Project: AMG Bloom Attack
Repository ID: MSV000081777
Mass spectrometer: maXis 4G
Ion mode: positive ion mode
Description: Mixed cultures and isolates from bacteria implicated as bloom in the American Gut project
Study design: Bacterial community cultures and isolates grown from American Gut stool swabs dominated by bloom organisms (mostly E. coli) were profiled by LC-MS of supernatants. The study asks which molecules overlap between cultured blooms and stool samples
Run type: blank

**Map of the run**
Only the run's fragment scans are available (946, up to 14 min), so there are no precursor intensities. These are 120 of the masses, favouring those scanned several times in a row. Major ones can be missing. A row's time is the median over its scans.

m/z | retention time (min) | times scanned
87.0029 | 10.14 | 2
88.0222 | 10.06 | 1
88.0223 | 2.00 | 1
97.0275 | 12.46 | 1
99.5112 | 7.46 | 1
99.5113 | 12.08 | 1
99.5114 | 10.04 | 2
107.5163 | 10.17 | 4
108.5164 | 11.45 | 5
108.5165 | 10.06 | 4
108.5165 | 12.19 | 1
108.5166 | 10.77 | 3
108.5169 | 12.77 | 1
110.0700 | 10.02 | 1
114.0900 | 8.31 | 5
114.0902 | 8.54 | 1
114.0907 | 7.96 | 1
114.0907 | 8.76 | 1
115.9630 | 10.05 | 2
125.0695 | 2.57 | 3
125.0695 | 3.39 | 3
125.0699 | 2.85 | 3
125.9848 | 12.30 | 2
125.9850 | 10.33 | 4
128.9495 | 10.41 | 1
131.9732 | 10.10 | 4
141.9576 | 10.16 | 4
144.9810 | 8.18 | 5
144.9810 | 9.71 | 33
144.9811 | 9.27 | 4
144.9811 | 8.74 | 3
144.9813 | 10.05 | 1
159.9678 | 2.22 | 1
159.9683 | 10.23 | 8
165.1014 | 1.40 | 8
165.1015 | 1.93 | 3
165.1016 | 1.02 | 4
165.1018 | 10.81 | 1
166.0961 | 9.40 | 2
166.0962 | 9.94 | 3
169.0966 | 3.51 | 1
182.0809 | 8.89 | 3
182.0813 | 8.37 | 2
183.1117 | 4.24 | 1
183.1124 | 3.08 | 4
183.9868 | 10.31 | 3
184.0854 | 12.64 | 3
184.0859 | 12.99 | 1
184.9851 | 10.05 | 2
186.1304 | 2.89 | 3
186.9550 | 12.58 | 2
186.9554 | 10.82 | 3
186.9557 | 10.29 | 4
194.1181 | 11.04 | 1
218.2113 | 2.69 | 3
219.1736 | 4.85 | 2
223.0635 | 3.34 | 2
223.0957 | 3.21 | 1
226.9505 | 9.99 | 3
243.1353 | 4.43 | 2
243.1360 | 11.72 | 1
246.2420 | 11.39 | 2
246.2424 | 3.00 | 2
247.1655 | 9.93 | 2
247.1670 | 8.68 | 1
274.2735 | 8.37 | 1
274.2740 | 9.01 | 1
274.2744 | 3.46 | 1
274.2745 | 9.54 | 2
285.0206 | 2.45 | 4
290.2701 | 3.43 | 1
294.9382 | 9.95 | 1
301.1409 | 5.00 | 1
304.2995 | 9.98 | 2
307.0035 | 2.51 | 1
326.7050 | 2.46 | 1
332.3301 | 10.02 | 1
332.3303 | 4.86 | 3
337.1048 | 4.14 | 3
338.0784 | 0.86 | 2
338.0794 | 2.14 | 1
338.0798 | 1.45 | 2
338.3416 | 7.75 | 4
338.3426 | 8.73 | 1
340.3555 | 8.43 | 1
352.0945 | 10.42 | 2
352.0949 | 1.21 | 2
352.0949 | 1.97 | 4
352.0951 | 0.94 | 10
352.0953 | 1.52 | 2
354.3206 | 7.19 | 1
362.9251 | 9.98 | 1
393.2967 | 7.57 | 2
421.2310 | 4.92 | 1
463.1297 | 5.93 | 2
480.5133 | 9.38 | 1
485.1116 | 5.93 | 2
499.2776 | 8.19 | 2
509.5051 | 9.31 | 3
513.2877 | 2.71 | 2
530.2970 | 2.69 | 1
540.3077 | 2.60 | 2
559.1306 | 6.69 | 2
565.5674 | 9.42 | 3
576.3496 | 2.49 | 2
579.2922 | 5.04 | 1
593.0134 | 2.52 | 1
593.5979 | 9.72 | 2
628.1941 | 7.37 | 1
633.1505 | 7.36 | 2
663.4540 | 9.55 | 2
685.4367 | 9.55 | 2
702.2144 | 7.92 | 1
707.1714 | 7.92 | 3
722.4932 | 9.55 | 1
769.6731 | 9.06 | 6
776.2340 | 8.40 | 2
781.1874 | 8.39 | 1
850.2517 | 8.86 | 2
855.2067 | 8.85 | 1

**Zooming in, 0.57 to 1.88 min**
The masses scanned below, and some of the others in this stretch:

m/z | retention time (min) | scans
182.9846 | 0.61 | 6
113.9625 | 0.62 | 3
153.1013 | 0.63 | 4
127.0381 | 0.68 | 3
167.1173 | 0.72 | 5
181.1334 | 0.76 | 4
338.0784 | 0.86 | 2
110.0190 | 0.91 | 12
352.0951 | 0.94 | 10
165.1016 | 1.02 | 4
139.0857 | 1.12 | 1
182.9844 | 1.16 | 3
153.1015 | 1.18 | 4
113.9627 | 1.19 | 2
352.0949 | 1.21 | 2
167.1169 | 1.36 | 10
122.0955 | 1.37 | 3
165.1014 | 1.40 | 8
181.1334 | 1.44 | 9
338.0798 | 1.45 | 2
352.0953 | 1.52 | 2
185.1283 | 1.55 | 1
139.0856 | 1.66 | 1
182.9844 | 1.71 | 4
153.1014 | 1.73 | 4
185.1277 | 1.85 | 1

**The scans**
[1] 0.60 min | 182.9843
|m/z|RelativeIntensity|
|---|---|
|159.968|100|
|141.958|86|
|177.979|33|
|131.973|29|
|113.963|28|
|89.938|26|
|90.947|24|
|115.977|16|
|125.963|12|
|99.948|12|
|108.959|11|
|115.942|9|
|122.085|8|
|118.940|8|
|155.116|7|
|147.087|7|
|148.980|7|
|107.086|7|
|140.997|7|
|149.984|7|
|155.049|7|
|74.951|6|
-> Likely inorganic or metal-containing ion. This scan alone may not settle the call.

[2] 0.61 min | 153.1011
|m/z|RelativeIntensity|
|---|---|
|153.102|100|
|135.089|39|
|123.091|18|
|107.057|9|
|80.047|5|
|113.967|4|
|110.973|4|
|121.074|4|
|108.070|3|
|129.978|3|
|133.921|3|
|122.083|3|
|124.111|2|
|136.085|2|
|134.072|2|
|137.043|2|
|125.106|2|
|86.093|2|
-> Composition C8H13N2O+; not identified further. This scan alone may not settle the call.

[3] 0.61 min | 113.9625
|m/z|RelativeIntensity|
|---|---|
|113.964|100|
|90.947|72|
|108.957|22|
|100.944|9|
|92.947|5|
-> Likely inorganic or metal-containing ion.

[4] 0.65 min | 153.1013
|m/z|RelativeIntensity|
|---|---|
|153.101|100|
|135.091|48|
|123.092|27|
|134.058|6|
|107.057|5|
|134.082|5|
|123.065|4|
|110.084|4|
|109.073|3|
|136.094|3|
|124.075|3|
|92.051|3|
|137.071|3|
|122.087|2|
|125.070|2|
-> C8H13N2O+; most likely C8H12N2O as [M+H]+. No structure assigned.
Assigned peaks: 92.051 C6H6N+ (C2H7NO lost); 123.092 C7H11N2+ (CH2O lost); 124.075 C7H10NO+ (CH3N lost); 135.091 C8H11N2+ (H2O lost); 137.071 C7H9N2O+ (CH4 lost); 153.101 precursor

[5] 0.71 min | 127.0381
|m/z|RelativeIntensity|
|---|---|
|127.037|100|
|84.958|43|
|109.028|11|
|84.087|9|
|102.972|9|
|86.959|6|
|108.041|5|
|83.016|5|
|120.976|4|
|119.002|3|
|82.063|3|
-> Likely inorganic or metal-containing ion.

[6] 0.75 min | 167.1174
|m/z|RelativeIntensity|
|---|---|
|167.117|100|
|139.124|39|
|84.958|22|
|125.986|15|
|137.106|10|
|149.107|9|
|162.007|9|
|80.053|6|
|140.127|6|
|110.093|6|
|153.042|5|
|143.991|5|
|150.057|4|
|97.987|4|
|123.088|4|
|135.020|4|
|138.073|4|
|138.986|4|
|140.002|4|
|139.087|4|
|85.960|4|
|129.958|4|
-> C9H15N2O+; most likely C9H14N2O as [M+H]+. No structure assigned.

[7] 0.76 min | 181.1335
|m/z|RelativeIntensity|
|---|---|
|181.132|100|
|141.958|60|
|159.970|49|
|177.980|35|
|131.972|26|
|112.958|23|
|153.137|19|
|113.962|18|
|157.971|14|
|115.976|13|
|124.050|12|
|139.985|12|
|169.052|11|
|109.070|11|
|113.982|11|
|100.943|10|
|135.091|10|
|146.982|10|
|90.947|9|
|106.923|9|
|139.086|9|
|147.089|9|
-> Tentative composition C10H17N2O+. The call may need more than this one scan. Some main peaks are unassigned, so the spectrum may be mixed.

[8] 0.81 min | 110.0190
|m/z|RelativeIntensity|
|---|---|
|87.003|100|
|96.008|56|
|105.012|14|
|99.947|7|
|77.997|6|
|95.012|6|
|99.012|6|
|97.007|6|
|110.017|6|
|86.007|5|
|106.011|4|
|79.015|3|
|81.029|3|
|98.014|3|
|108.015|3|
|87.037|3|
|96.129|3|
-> Likely inorganic or metal-containing ion.

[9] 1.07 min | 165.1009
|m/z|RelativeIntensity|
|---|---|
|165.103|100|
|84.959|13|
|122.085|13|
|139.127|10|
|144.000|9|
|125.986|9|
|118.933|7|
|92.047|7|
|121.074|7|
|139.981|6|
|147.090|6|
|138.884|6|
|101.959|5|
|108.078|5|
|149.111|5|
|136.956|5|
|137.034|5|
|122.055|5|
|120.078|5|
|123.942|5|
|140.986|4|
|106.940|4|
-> Tentative composition C9H13N2O+. This scan alone may not settle the call.

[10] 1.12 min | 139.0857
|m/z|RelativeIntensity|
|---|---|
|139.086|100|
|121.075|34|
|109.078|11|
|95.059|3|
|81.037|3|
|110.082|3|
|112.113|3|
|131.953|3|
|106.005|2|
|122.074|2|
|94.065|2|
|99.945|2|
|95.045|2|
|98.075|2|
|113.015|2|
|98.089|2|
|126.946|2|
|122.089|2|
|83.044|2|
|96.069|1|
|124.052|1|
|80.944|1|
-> C7H11N2O+; most likely C7H10N2O as [M+H]+. No structure assigned. This scan alone may not settle the call.
Assigned peaks: 94.065 C6H8N+ (CH3NO lost); 95.059 C5H7N2+ (C2H4O lost); 121.075 C7H9N2+ (H2O lost); 139.086 precursor

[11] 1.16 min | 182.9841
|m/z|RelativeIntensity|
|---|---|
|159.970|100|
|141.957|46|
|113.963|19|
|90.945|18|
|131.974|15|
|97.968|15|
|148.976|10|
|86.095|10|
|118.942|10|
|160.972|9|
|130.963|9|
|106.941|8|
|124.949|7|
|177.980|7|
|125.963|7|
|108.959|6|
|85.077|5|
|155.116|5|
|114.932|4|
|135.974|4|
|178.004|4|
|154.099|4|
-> Likely inorganic or metal-containing ion.

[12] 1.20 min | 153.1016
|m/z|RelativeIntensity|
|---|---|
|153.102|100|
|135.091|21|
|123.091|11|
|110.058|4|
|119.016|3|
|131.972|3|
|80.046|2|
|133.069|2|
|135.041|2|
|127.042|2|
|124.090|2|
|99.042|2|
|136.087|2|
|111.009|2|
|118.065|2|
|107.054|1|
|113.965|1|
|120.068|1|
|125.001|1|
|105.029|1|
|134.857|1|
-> C8H13N2O+; most likely C8H12N2O as [M+H]+. No structure assigned.
Assigned peaks: 118.065 C8H8N+ (H2O + NH3 lost); 123.091 C7H11N2+ (CH2O lost); 135.091 C8H11N2+ (H2O lost); 153.102 precursor

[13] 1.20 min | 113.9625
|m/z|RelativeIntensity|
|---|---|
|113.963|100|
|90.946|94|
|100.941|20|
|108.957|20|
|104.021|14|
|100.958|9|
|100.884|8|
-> Likely inorganic or metal-containing ion. This scan alone may not settle the call.

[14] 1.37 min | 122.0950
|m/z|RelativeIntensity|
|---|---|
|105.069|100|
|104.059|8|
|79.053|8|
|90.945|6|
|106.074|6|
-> Composition C8H12N+; not identified further. Class: Benzene and substituted derivatives.
Assigned peaks: 79.053 C6H7+ (C2H5N lost); 105.069 C8H9+ (NH3 lost)

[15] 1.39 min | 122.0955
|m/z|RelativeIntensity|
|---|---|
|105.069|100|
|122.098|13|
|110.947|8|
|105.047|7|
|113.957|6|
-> Composition C8H12N+; not identified further. Class: Benzene and substituted derivatives.
Assigned peaks: 105.069 C8H9+ (NH3 lost)

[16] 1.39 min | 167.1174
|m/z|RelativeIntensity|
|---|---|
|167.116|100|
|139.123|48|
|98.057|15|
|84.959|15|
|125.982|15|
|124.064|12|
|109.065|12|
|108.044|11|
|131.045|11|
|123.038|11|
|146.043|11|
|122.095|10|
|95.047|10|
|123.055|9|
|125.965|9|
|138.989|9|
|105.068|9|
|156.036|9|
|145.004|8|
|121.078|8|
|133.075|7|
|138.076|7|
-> C9H15N2O+; most likely C9H14N2O as [M+H]+. No structure assigned.

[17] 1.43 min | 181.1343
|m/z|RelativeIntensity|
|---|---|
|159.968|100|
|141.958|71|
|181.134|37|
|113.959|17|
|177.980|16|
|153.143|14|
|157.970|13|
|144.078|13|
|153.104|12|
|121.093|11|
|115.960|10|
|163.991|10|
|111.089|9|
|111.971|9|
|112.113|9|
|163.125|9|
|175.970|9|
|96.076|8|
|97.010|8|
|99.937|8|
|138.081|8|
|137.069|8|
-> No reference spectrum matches. Formula: undetermined. Fragments with one fitting formula: 112.113 C7H14N+.

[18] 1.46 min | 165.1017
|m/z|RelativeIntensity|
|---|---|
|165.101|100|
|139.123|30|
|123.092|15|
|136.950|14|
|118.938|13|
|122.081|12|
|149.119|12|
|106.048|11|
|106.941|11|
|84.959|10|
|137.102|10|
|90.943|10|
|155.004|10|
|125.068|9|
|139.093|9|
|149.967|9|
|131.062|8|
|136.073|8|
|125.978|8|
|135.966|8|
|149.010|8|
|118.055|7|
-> Tentative composition C9H13N2O+. This scan alone may not settle the call.

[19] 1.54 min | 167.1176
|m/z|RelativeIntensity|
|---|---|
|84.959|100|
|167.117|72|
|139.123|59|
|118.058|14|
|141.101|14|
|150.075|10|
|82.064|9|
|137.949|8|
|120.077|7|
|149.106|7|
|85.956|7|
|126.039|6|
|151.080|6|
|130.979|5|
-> Tentative composition C9H15N2O+. This scan alone may not settle the call.

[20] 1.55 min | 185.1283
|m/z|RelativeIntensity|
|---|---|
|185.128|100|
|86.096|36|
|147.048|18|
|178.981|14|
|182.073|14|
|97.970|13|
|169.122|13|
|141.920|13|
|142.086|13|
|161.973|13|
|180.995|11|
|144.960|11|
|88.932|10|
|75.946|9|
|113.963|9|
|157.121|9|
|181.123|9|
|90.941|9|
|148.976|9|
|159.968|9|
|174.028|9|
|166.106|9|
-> Composition C9H17N2O2+; not identified further. This scan alone may not settle the call.

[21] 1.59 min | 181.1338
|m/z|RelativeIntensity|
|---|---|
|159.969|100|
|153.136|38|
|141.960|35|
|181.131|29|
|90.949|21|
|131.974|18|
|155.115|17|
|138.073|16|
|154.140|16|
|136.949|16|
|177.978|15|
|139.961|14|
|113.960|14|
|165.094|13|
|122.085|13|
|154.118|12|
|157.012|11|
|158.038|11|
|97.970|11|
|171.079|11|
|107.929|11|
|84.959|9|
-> Tentative composition C10H17N2O+. This ion alone may not settle the call. Some main peaks are unassigned, so the spectrum may be mixed.

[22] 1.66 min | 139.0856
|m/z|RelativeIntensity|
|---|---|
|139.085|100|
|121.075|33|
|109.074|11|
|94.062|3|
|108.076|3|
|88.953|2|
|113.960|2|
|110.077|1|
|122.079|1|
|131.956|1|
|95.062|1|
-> C7H11N2O+; most likely C7H10N2O as [M+H]+. No structure assigned. This scan alone may not settle the call.
Assigned peaks: 109.074 C6H9N2+ (CH2O lost); 121.075 C7H9N2+ (H2O lost); 139.085 precursor

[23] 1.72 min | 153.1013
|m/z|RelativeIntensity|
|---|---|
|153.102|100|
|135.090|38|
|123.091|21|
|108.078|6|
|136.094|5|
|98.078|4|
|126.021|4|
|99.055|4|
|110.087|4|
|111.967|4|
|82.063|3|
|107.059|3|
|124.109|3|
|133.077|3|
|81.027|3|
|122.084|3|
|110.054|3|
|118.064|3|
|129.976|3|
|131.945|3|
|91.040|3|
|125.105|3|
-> Tentative composition C8H13N2O+.
Assigned peaks: 82.063 C5H8N+ (C3H5NO lost); 99.055 C4H7N2O+ (C4H6 lost); 107.059 C6H7N2+ (C2H6O lost); 118.064 C8H8N+ (H2O + NH3 lost); 123.091 C7H11N2+ (CH2O lost); 135.090 C8H11N2+ (H2O lost); 153.102 precursor
Chance of each structure for C8H12N2O [M+H]+: 0.04 CCc1cnc(CCO)cn1 (in silico); 0.03 2-(3-amino-5-methyl-2-pyridinyl)ethanol, Cc1cnc(CCO)c(N)c1; 0.03 Cc1cnc(CCO)c(C)n1 (in silico); 0.03 CCc1cncc(CCO)n1 (in silico); 0.87 something else

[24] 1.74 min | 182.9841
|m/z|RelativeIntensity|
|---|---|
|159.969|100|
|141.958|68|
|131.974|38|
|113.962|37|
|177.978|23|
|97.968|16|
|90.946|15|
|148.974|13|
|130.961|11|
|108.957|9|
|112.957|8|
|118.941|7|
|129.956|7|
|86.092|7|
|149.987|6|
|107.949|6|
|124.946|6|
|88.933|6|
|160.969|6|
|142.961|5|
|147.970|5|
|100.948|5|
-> Likely inorganic or metal-containing ion.

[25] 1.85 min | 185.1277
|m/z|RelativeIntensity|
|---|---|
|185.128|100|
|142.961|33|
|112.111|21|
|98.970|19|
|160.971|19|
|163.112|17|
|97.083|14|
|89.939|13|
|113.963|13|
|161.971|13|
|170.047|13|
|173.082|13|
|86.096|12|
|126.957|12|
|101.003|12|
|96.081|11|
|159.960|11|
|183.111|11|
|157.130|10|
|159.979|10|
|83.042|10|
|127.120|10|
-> Tentative composition C9H17N2O2+. This scan alone may not settle the call. Some main peaks are unassigned, so the spectrum may be mixed.

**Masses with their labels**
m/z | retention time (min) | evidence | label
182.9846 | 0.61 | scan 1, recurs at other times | probably an inorganic or metal-containing ion (perhaps background, or a peak's tail)
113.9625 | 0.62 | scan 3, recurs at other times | probably an inorganic or metal-containing ion (perhaps background, or a peak's tail)
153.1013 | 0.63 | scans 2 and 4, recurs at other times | probably C8H12N2O [M+H]+ (perhaps background, or a peak's tail)
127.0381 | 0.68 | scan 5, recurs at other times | probably an inorganic or metal-containing ion (perhaps background, or a peak's tail)
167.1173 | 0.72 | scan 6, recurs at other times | probably C9H14N2O [M+H]+ (perhaps background, or a peak's tail)
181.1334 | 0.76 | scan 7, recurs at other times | tentatively C10H17N2O+ (the spectrum may be mixed) (perhaps background, or a peak's tail)
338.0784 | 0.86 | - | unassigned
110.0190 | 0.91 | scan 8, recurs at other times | probably an inorganic or metal-containing ion (perhaps background, or a peak's tail)
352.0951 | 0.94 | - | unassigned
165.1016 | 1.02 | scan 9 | tentatively C9H13N2O+
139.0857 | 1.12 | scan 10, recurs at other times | probably C7H10N2O [M+H]+ (perhaps background, or a peak's tail)
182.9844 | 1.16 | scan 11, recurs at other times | probably an inorganic or metal-containing ion (perhaps background, or a peak's tail)
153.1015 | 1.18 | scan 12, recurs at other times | probably C8H12N2O [M+H]+ (perhaps background, or a peak's tail)
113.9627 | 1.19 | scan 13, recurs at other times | probably an inorganic or metal-containing ion (perhaps background, or a peak's tail)
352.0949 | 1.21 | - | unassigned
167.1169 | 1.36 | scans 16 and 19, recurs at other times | probably C9H14N2O [M+H]+ (perhaps background, or a peak's tail)
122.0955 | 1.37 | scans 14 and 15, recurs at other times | C8H12N+ (perhaps background, or a peak's tail)
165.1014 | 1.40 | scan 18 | tentatively C9H13N2O+
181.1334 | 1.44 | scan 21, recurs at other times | tentatively C10H17N2O+ (the spectrum may be mixed) (perhaps background, or a peak's tail)
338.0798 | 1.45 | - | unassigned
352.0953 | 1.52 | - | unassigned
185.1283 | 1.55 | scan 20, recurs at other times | probably C9H17N2O2+ (perhaps background, or a peak's tail)
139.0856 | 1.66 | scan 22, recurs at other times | probably C7H10N2O [M+H]+ (perhaps background, or a peak's tail)
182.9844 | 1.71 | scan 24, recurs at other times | probably an inorganic or metal-containing ion (perhaps background, or a peak's tail)
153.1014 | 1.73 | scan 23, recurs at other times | tentatively C8H13N2O+ (perhaps background, or a peak's tail)
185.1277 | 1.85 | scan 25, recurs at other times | tentatively C9H17N2O2+ (the spectrum may be mixed) (perhaps background, or a peak's tail)